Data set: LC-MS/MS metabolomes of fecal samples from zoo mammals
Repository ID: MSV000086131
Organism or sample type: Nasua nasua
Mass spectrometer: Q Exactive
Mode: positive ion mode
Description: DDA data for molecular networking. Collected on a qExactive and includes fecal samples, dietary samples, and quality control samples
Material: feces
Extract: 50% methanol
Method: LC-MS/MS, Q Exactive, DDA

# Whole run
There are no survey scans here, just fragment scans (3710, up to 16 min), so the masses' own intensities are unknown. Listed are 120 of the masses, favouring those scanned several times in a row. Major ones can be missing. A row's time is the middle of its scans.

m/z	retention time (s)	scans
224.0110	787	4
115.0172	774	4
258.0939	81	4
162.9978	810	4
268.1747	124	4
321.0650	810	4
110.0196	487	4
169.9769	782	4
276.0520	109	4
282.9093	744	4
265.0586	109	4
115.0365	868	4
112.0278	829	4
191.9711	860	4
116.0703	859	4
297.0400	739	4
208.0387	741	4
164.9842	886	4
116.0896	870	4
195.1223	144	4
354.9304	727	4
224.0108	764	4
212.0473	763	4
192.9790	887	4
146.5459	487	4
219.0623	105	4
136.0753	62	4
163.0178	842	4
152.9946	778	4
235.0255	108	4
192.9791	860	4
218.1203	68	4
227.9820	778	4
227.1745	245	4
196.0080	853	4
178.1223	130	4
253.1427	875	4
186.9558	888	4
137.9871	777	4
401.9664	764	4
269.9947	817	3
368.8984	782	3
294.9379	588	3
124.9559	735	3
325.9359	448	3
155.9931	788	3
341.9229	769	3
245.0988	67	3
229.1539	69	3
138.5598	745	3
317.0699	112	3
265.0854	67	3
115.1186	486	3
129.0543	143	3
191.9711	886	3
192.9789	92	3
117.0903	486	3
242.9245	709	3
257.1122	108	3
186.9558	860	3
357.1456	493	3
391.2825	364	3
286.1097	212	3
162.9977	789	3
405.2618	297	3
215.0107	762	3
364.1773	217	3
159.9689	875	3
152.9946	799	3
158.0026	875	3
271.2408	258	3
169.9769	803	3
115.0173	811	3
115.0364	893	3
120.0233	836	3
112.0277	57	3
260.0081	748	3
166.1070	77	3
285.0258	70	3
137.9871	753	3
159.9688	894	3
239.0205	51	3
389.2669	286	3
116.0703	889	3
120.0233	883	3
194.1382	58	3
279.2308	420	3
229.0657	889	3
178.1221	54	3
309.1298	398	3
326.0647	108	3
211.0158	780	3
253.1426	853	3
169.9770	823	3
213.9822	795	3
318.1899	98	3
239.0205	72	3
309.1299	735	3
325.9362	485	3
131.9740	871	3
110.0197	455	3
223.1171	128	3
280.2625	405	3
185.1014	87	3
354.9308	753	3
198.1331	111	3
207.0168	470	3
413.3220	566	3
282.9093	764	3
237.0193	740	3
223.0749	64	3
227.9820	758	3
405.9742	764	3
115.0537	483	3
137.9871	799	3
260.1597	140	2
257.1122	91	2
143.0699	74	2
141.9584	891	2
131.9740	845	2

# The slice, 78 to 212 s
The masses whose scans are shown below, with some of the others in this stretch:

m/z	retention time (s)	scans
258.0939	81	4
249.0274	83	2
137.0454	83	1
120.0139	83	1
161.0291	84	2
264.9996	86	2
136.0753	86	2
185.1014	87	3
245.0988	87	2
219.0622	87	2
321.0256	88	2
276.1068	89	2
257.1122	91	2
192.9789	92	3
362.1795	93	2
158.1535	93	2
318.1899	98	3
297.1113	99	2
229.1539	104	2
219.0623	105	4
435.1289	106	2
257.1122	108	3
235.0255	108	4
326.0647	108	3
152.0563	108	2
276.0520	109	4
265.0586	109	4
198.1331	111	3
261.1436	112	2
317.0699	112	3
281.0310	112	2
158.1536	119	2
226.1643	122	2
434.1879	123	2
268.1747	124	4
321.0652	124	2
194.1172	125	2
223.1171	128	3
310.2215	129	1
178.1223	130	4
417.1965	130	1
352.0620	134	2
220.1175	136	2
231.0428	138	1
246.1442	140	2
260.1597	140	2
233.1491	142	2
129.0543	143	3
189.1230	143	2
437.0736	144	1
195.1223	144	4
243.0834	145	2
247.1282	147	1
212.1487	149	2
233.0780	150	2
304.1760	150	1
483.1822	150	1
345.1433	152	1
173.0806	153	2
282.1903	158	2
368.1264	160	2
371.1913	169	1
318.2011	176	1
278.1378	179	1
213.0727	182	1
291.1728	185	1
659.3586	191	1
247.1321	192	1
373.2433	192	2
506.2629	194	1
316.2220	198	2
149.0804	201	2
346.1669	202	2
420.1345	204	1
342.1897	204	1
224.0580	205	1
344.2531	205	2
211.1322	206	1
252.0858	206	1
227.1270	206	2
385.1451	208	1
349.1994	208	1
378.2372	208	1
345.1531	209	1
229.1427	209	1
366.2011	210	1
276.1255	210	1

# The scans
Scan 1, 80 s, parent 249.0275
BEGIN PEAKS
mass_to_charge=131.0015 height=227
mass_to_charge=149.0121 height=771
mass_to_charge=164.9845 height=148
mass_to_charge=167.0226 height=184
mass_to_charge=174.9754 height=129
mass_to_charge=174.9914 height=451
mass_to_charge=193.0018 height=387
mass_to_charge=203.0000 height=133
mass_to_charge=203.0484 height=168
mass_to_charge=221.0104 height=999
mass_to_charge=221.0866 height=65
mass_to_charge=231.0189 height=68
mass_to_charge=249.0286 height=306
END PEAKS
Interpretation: Likely metal adduct ion.

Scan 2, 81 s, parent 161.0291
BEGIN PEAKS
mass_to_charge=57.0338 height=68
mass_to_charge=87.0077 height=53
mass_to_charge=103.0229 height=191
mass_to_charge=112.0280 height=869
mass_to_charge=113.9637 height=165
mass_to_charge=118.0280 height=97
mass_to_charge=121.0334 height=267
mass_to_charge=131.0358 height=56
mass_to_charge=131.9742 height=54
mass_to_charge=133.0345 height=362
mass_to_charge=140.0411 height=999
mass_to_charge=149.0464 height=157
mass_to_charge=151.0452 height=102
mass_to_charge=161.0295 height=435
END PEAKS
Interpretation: Reads as magnesium adduct ion (MgC5H8NO2Na+).

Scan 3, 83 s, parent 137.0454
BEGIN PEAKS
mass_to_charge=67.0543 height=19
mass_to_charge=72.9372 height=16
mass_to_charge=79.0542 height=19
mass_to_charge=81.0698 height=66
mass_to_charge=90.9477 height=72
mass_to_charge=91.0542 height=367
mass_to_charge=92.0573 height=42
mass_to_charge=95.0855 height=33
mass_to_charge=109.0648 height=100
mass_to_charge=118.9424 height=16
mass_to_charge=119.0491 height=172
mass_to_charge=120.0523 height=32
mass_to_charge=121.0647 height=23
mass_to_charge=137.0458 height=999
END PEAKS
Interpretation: The ion is C5H5N4O+.

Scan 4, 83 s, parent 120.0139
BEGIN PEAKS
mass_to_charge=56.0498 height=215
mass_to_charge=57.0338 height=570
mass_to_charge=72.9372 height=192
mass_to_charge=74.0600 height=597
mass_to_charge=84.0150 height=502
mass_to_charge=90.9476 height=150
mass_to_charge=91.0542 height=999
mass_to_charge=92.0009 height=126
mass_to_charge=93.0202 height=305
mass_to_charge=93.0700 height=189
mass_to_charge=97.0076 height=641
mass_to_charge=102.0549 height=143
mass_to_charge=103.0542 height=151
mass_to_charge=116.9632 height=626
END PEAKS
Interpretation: Unassigned.

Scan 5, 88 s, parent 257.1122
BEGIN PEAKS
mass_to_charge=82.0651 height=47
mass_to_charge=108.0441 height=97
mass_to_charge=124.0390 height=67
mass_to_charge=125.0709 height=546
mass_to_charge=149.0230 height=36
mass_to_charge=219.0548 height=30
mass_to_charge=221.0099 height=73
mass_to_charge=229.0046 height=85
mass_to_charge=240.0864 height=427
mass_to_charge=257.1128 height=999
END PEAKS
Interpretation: Tentatively 1-(beta-Ribofuranosyl)-1,4-dihydronicotinamide, NC(=O)C1=CN(C2OC(CO)C(O)C2O)C=CC1 (C11H16N2O5, [M+H]+).
Structure candidates for C11H16N2O5 [M+H]+, most likely first: 1-(beta-Ribofuranosyl)-1,4-dihydronicotinamide, NC(=O)C1=CN(C2OC(CO)C(O)C2O)C=CC1 (0.59) | NC(=O)C1=CN(C2(O)COC(CO)C2O)C=CC1 (0.04) | something else (0.37)
Peak formulas, by exact mass: 82.0651: C5H8N+ (C6H9NO5 lost) | 108.0441: C6H6NO+ (C5H11NO4 lost) | 124.0390: C6H6NO2+ (C5H11NO3 lost) | 125.0709: C6H9N2O+ (C5H8O4 lost) | 149.0230: C8H5O3+ | 240.0864: C11H14NO5+ (NH3 lost) | 257.1128: C11H17N2O5+ precursor

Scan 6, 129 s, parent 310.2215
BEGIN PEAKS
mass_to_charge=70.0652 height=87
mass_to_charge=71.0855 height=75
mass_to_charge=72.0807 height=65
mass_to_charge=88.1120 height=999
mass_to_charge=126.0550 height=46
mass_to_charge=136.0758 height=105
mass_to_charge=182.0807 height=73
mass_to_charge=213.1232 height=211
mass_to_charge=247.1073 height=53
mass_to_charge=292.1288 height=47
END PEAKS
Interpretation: Formula candidates: C14H32NO6+ 0.20. Small ions: 136.0758 C8H10NO+, 88.1120 C5H14N+, 72.0807 C4H10N+, 71.0855 C5H11+, 70.0652 C4H8N+.

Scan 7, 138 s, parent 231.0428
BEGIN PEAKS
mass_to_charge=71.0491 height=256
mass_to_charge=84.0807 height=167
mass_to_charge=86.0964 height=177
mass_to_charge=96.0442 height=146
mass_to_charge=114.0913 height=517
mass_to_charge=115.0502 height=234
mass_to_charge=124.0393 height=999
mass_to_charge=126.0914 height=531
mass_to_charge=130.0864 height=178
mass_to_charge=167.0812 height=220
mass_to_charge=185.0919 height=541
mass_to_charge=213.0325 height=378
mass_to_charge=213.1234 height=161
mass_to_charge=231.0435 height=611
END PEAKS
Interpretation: The ion is C8H11N2O4S+. A better scan would help confirm this.

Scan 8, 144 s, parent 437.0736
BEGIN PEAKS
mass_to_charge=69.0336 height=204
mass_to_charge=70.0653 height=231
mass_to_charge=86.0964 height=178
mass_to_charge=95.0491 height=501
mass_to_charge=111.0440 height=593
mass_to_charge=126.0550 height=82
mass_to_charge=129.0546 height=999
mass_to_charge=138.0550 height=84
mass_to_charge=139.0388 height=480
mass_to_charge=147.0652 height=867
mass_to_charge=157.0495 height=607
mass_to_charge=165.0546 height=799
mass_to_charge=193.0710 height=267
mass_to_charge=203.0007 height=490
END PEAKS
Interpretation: Small ions: 157.0495 C7H9O4+, 147.0652 C6H11O4+, 139.0388 C7H7O3+, 138.0550 C7H8NO2+, 129.0546 C6H9O3+, 126.0550 C6H8NO2+, 111.0440 C6H7O2+, 95.0491 C6H7O+, 86.0964 C5H12N+, 70.0653 C4H8N+, 69.0336 C4H5O+.

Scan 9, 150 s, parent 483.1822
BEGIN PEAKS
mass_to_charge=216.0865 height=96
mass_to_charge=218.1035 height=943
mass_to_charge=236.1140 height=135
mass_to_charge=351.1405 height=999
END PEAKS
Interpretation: C19H27N6O9+; most likely C19H26N6O9 as [M+H]+. No structure assigned.
Structure candidates for C19H26N6O9 [M+H]+, most likely first: O=C(O)CC(NC(=O)CCCCNc1ncnc2c1ncn2C1OC(CO)C(O)C1O)C(=O)O (in silico) (0.13) | something else (0.87)
Peak formulas, by exact mass: 216.0865: C9H14NO5+ | 218.1035: C10H12N5O+ | 236.1140: C10H14N5O2+ | 351.1405: C14H19N6O5+ (C5H8O4 lost)

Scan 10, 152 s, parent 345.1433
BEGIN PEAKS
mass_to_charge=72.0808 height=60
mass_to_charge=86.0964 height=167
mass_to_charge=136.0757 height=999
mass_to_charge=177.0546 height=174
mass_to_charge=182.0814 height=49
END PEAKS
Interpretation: [M+H]+ of C18H20N2O5; probably Tyr-Tyr, NC(Cc1ccc(O)cc1)C(=O)NC(Cc1ccc(O)cc1)C(=O)O or a near isomer. Class: Carboxylic acids and derivatives.
Peak formulas, by exact mass: 72.0808: C4H10N+ | 86.0964: C5H12N+ | 136.0757: C8H10NO+ | 177.0546: C10H9O3+ (C8H12N2O2 lost) | 182.0814: C9H12NO3+ (C9H9NO2 lost)

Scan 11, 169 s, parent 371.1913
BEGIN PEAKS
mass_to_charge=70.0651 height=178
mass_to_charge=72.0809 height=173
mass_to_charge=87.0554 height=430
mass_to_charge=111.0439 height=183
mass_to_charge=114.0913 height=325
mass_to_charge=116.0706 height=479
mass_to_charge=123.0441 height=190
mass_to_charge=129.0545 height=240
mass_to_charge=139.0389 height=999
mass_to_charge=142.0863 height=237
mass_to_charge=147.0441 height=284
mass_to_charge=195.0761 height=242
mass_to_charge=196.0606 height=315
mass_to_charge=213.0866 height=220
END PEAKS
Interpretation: C16H27N4O6+; most likely C16H26N4O6 as [M+H]+. No structure assigned. A better scan would help confirm this.
Peak formulas, by exact mass: 70.0651: C4H8N+ | 72.0809: C4H10N+ | 87.0554: C3H7N2O+ | 111.0439: C6H7O2+ | 114.0913: C6H12NO+ | 116.0706: C5H10NO2+ | 123.0441: C7H7O2+ | 129.0545: C6H9O3+ | 139.0389: C7H7O3+ | 142.0863: C7H12NO2+ | 147.0441: C9H7O2+ | 195.0761: C9H11N2O3+ (C7H16N2O3 lost) | 196.0606: C9H10NO4+ (C7H17N3O2 lost) | 213.0866: C9H13N2O4+ (C7H14N2O2 lost)

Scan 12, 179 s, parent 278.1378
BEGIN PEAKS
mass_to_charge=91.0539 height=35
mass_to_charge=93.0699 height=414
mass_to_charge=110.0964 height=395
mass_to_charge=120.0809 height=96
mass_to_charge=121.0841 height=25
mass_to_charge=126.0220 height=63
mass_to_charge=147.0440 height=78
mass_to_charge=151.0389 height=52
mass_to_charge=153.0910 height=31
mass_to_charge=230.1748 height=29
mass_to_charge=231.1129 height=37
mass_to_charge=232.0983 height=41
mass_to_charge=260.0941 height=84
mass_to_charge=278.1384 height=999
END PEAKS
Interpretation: Tentatively Convolidine, COc1cc(C(=O)OC2CC3CCC(C2)N3)ccc1O (C15H19NO4, [M+H]+). Class: Benzene and substituted derivatives.
Structure candidates for C15H19NO4 [M+H]+, most likely first: Convolidine, COc1cc(C(=O)OC2CC3CCC(C2)N3)ccc1O (0.54) | something else (0.46)
Peak formulas, by exact mass: 91.0539: C7H7+ (C8H13NO4 lost) | 93.0699: C7H9+ (C8H11NO4 lost) | 110.0964: C7H12N+ (C8H8O4 lost) | 120.0809: C8H10N+ (C7H10O4 lost) | 147.0440: C9H7O2+ (C6H13NO2 lost) | 151.0389: C8H7O3+ (C7H13NO lost) | 153.0910: C9H13O2+ (C6H7NO2 lost) | 278.1384: C15H20NO4+ precursor

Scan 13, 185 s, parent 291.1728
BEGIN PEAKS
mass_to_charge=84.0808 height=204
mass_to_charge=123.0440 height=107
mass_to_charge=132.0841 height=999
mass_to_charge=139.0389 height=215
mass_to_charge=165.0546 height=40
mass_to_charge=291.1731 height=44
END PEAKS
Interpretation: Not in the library, but it fragments like Met-Leu (CSCCC(N)C(=O)NC(CC(C)C)C(=O)O) offset by +28.0313 = +C2H4. So [M+H]+ of C13H26N2O3S. Treat the relationship as a lead only.
Peak formulas, by exact mass: 84.0808: C5H10N+ | 132.0841: C6H14NS+ (C7H13NO3 lost) | 291.1731: C13H27N2O3S+ precursor

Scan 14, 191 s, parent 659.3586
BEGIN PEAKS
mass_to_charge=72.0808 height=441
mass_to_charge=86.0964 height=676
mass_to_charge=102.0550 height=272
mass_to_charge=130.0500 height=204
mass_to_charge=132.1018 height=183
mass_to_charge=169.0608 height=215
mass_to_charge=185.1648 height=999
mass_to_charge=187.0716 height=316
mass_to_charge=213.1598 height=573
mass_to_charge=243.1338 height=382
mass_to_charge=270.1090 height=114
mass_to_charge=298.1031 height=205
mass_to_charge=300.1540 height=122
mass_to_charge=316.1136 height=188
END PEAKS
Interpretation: Tentative composition C29H51N6O11+.
Peak formulas, by exact mass: 72.0808: C4H10N+ | 86.0964: C5H12N+ | 102.0550: C4H8NO2+ | 130.0500: C5H8NO3+ | 132.1018: C6H14NO2+ | 169.0608: C7H9N2O3+ | 185.1648: C10H21N2O+ | 213.1598: C11H21N2O2+ | 243.1338: C11H19N2O4+ | 270.1090: C11H16N3O5+ | 298.1031: C12H16N3O6+ | 300.1540: C11H20N6O4+• | 316.1136: C12H18N3O7+

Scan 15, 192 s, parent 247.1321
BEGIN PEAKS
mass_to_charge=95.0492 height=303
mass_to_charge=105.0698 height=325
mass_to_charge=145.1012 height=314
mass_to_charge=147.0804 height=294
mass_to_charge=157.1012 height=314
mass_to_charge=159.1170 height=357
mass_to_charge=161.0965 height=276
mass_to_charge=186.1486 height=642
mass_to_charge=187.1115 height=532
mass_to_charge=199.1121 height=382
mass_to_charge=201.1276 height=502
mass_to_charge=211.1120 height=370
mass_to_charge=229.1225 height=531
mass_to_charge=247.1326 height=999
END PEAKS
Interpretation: Neutral losses: H2O to 229.1225, 2 H2O to 211.1120, CH2O2 to 201.1276, C2H4O2 to 187.1115. Small ions: 159.1170 C12H15+, 157.1012 C12H13+, 145.1012 C11H13+, 105.0698 C8H9+, 95.0492 C6H7O+.

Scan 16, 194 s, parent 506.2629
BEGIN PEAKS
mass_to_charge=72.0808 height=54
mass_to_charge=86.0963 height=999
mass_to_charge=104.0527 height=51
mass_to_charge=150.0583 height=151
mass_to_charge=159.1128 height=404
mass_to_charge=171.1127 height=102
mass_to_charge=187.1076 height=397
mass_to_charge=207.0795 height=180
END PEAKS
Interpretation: Small ions: 171.1127 C8H15N2O2+, 159.1128 C7H15N2O2+, 86.0963 C5H12N+, 72.0808 C4H10N+.

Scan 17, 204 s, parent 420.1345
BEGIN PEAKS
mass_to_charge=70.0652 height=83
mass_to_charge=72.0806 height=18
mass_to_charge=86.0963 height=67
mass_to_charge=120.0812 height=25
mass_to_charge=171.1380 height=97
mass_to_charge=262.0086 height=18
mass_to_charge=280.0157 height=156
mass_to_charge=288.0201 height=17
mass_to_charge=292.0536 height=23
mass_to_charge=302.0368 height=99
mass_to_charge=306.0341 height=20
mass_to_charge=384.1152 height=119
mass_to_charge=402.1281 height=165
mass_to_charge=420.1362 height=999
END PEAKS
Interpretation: Neutral losses: 2 H2O to 384.1152. Small ions: 171.1380 C10H19O2+, 120.0812 C8H10N+, 86.0963 C5H12N+, 72.0806 C4H10N+, 70.0652 C4H8N+.

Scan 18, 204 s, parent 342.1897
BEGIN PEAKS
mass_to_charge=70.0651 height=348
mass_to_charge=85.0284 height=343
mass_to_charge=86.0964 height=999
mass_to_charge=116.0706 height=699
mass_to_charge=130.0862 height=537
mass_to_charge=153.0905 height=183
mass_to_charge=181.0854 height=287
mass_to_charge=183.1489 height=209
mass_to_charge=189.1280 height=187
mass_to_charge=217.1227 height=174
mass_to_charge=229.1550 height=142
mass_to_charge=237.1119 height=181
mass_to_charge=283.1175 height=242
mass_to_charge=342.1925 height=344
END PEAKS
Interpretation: Tentative composition C17H28NO6+.
Peak formulas, by exact mass: 70.0651: C4H8N+ | 85.0284: C4H5O2+ | 86.0964: C5H12N+ | 116.0706: C5H10NO2+ | 130.0862: C6H12NO2+ | 153.0905: C9H13O2+ (C8H15NO4 lost) | 181.0854: C10H13O3+ (C7H15NO3 lost) | 189.1280: C13H17O+ (C4H11NO5 lost) | 217.1227: C14H17O2+ | 237.1119: C13H17O4+ (C4H11NO2 lost) | 283.1175: C14H19O6+ (C3H9N lost) | 342.1925: C17H28NO6+ precursor

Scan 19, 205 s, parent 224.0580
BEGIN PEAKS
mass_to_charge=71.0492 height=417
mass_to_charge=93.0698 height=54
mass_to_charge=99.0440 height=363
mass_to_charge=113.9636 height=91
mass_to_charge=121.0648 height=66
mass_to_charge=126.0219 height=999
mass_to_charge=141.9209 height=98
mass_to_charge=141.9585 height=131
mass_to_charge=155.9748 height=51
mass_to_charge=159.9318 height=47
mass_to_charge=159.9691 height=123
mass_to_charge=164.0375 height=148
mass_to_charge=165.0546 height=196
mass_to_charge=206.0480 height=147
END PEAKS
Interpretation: C7H14NO5S+; most likely C7H13NO5S as [M+H]+. No structure assigned.
Peak formulas, by exact mass: 71.0492: C4H7O+ (C3H7NO4S lost) | 93.0698: C7H9+ | 99.0440: C5H7O2+ (C2H7NO3S lost) | 113.9636: C3NO2S+ | 126.0219: C2H8NO3S+ (C5H6O2 lost) | 164.0375: C5H10NO3S+ (C2H4O2 lost) | 206.0480: C7H12NO4S+ (H2O lost)

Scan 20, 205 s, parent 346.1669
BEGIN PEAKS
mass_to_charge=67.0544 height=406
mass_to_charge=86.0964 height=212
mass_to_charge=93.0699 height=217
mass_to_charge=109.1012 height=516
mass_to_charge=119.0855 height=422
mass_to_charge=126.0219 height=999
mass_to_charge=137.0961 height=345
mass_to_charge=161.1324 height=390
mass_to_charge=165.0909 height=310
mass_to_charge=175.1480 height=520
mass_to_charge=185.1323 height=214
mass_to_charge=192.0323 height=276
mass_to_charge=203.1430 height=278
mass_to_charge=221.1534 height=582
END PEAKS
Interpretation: Tentatively the lipid FA 14:3;O amide of taurine (C16H27NO5S, [M+H]+).
Peak formulas, by exact mass: 67.0544: C5H7+ | 86.0964: C5H12N+ | 93.0699: C7H9+ | 109.1012: C8H13+ | 119.0855: C9H11+ | 126.0219: C2H8NO3S+ | 137.0961: C9H13O+ | 161.1324: C12H17+ (C4H11NO5S lost) | 165.0909: C10H13O2+ (C6H15NO3S lost) | 175.1480: C13H19+ (C3H9NO5S lost) | 185.1323: C14H17+ | 192.0323: C6H10NO4S+ (C10H18O lost) | 203.1430: C14H19O+ | 221.1534: C14H21O2+ (C2H7NO3S lost)

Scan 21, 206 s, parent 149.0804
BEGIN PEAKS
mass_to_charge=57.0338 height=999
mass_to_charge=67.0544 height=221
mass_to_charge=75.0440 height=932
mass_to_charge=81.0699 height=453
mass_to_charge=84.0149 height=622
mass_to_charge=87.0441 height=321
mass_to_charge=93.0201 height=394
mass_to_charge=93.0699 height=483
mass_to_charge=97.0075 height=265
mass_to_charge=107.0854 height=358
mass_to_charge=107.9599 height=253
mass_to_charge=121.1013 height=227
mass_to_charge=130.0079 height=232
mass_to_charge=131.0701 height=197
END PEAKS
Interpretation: The ion is C6H13O4+.

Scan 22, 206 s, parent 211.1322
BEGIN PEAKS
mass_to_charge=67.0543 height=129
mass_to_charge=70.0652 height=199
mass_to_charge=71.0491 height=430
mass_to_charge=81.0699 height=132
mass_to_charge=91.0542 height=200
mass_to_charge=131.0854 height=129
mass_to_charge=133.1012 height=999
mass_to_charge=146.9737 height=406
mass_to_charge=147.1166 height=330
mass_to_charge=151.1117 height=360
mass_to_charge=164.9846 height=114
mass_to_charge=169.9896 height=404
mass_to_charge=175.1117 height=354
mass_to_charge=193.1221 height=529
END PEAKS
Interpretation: Neutral losses: H2O to 193.1221, 2 H2O to 175.1117, C2H4O2 to 151.1117, CH2O2 + H2O to 147.1166. Small ions: 151.1117 C10H15O+, 147.1166 C11H15+, 133.1012 C10H13+, 91.0542 C7H7+, 81.0699 C6H9+, 71.0491 C4H7O+, 67.0543 C5H7+.

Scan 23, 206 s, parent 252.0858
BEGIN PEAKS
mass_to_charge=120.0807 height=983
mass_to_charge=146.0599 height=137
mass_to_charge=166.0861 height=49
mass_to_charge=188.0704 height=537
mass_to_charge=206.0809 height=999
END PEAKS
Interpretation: [M+H]+ of C12H13NO5, probably n-carboxyacetyl-d-phenylalanine, O=C(O)CC(=O)NC(Cc1ccccc1)C(=O)O.
Structure candidates for C12H13NO5 [M+H]+, most likely first: n-carboxyacetyl-d-phenylalanine, O=C(O)CC(=O)NC(Cc1ccccc1)C(=O)O (0.75) | something else (0.25)
Peak formulas, by exact mass: 120.0807: C8H10N+ phenylalanine immonium | 146.0599: C9H8NO+ (C3H6O4 lost) | 166.0861: C9H12NO2+ (piece *NC(Cc1ccccc1)C(=O)O) | 188.0704: C11H10NO2+ (CH2O2 + H2O lost) | 206.0809: C11H12NO3+ (CH2O2 lost)

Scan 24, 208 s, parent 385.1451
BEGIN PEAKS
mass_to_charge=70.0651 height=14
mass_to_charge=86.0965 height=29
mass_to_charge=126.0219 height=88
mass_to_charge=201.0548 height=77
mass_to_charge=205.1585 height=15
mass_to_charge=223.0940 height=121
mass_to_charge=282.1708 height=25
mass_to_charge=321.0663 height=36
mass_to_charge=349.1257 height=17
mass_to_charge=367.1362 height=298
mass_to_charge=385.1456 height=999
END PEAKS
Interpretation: Tentative composition C16H26NaO9+.
Structure candidates for C16H26O9 [M+Na]+, most likely first: CC(O)(COC1OC(CO)C(O)C(O)C1O)C1=C(C(=O)O)CCCC1 (0.10) | something else (0.90)
Peak formulas, by exact mass: 201.0548: C12H9O3+ | 205.1585: C14H21O+ (C2H5NaO8 lost) | 223.0940: C10H16NaO4+ (C6H10O5 lost) | 367.1362: C16H24NaO8+ (H2O lost) | 385.1456: C16H26NaO9+ precursor

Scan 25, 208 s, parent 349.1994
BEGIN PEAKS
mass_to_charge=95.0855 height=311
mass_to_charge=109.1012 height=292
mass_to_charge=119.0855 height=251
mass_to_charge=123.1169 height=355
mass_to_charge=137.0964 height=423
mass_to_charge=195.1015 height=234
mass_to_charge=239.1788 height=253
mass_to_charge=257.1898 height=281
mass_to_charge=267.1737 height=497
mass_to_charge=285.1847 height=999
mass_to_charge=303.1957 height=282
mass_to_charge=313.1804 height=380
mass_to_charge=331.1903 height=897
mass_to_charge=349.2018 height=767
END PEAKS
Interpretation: Neutral losses: H2O to 331.1903, 2 H2O to 313.1804, CH2O2 to 303.1957, CH2O2 + H2O to 285.1847. Small ions: 137.0964 C9H13O+, 123.1169 C9H15+, 119.0855 C9H11+, 109.1012 C8H13+, 95.0855 C7H11+.

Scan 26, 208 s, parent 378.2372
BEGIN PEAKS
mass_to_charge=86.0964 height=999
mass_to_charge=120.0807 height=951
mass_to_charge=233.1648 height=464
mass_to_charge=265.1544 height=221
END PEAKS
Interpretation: [M+H]+ of C20H31N3O4; a weak lead is Ile-Phe-Val, CCC(C)C(N)C(=O)NC(Cc1ccccc1)C(=O)NC(C(=O)O)C(C)C or something close to it.
Peak formulas, by exact mass: 86.0964: C5H12N+ | 120.0807: C8H10N+ | 233.1648: C14H21N2O+ (C6H11NO3 lost) | 265.1544: C14H21N2O3+ (C6H11NO lost)

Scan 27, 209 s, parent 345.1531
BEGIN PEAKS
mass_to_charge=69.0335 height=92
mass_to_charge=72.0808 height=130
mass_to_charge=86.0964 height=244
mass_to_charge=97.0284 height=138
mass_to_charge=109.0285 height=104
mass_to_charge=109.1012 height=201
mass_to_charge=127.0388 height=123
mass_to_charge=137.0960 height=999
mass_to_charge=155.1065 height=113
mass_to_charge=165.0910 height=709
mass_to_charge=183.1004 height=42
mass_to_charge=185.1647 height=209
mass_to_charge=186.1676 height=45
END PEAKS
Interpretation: Neutral losses: C6H12O6 to 165.0910. Small ions: 155.1065 C9H15O2+, 137.0960 C9H13O+, 127.0388 C6H7O3+, 109.1012 C8H13+, 109.0285 C6H5O2+, 97.0284 C5H5O2+, 86.0964 C5H12N+, 72.0808 C4H10N+, 69.0335 C4H5O+.

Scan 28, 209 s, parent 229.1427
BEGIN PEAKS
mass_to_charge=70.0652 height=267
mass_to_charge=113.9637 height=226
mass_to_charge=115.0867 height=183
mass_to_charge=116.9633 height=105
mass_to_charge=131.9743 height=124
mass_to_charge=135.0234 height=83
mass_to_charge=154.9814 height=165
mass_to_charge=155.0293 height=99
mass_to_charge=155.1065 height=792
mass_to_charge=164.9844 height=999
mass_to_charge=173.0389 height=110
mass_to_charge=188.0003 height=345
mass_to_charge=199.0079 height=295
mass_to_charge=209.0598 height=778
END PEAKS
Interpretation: Small ions: 155.1065 C9H15O2+, 70.0652 C4H8N+.

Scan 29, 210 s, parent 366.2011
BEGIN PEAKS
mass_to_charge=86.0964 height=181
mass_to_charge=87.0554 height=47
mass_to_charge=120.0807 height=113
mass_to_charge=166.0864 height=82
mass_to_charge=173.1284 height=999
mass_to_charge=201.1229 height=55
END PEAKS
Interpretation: [M+H]+ of C18H27N3O5; a weak lead is Ser-Leu-Phe, CC(C)CC(NC(=O)C(N)CO)C(=O)NC(Cc1ccccc1)C(=O)O or something close to it.
Structure candidates for C18H27N3O5 [M+H]+, most likely first: Ser-Leu-Phe, CC(C)CC(NC(=O)C(N)CO)C(=O)NC(Cc1ccccc1)C(=O)O (0.26) | Ser-Ile-Phe, CCC(C)C(NC(=O)C(N)CO)C(=O)NC(Cc1ccccc1)C(=O)O (0.07) | something else (0.67)
Peak formulas, by exact mass: 86.0964: C5H12N+ | 87.0554: C3H7N2O+ | 120.0807: C8H10N+ | 166.0864: C9H12NO2+ | 173.1284: C8H17N2O2+ (C10H11NO3 lost) | 201.1229: C9H17N2O3+ (C9H11NO2 lost)

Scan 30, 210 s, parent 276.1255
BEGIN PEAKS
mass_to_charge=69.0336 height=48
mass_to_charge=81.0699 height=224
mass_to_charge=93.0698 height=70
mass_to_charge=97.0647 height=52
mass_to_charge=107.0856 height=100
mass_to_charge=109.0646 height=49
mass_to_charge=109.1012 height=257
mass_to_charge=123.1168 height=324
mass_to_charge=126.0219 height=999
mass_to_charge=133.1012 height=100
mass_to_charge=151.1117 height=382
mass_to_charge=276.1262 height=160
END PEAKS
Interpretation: Tentatively the lipid FA 10:1;O amide of taurine (C12H23NO5S, [M+H-H2O]+).
Peak formulas, by exact mass: 69.0336: C4H5O+ | 81.0699: C6H9+ (C6H13NO4S lost) | 93.0698: C7H9+ (C5H13NO4S lost) | 97.0647: C6H9O+ (C6H13NO3S lost) | 107.0856: C8H11+ (C4H11NO4S lost) | 109.0646: C7H9O+ (C5H13NO3S lost) | 109.1012: C8H13+ (C4H9NO4S lost) | 123.1168: C9H15+ (C3H7NO4S lost) | 126.0219: C2H8NO3S+ (C10H14O lost) | 133.1012: C10H13+ | 151.1117: C10H15O+ (C2H7NO3S lost) | 276.1262: C12H22NO4S+ precursor

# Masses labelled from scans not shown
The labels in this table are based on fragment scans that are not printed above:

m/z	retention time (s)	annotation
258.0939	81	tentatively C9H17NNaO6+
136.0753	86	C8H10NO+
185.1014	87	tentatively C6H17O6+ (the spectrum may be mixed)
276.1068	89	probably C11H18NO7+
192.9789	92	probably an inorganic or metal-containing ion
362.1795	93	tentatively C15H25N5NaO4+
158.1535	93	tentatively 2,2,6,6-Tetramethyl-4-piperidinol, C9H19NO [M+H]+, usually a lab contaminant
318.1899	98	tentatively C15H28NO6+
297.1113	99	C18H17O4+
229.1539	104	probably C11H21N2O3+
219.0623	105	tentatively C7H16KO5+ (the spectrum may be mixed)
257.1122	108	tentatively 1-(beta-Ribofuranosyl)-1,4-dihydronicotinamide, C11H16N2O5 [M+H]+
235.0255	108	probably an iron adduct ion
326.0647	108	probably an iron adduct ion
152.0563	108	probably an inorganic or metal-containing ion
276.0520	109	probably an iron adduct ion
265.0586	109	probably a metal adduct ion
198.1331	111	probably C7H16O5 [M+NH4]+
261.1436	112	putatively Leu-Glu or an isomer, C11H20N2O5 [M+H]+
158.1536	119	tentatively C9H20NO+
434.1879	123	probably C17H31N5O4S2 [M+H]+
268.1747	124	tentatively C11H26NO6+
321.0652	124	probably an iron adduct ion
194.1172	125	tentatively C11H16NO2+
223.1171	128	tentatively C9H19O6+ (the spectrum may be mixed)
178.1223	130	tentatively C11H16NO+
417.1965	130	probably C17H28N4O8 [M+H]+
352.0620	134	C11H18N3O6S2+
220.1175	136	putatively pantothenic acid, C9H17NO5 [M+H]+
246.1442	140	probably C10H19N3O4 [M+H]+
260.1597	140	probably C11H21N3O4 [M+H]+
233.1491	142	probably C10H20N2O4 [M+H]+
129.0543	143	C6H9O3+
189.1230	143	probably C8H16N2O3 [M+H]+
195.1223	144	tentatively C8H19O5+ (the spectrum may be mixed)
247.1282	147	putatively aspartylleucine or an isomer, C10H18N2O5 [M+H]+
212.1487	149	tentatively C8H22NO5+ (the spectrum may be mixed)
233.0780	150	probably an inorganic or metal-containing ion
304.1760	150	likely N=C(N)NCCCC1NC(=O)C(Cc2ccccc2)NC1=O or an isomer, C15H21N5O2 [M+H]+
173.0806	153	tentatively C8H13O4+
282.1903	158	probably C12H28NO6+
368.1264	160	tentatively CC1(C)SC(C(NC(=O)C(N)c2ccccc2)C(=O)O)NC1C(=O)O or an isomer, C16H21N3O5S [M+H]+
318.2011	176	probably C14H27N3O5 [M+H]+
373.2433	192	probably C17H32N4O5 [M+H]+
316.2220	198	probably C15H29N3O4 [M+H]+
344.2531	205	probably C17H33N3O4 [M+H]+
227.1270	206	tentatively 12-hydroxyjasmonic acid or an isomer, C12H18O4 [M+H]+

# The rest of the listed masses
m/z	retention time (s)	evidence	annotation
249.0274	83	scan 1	probably a metal adduct ion
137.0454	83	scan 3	probably C5H5N4O+
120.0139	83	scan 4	unknown
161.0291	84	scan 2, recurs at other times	probably a magnesium adduct ion (perhaps background, or a peak's tail)
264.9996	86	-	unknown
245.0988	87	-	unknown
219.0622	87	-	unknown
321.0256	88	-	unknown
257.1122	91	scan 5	tentatively 1-(beta-Ribofuranosyl)-1,4-dihydronicotinamide, C11H16N2O5 [M+H]+
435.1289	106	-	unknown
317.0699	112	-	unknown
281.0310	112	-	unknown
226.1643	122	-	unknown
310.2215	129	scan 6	unknown
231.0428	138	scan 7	probably C8H11N2O4S+
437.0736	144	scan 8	unknown
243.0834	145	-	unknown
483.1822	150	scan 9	probably C19H26N6O9 [M+H]+
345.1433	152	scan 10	likely Tyr-Tyr or an isomer, C18H20N2O5 [M+H]+
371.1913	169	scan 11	probably C16H26N4O6 [M+H]+
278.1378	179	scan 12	tentatively Convolidine, C15H19NO4 [M+H]+
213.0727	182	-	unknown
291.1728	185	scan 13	probably C13H26N2O3S [M+H]+
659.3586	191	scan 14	tentatively C29H51N6O11+
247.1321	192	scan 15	unknown
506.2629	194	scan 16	unknown
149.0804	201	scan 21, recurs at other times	probably C6H13O4+ (perhaps background, or a peak's tail)
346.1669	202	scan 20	tentatively FA 14:3;O amide of taurine, C16H27NO5S [M+H]+
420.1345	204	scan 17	unknown
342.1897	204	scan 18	tentatively C17H28NO6+
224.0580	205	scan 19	probably C7H13NO5S [M+H]+
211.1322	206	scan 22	unknown
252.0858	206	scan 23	likely n-carboxyacetyl-d-phenylalanine, C12H13NO5 [M+H]+
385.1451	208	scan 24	tentatively C16H26NaO9+
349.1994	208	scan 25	unknown
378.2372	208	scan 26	tentatively Ile-Phe-Val or an isomer, C20H31N3O4 [M+H]+
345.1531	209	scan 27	unknown
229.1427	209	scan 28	unknown
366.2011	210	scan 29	tentatively Ser-Leu-Phe or an isomer, C18H27N3O5 [M+H]+
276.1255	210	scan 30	tentatively FA 10:1;O amide of taurine, C12H23NO5S [M+H-H2O]+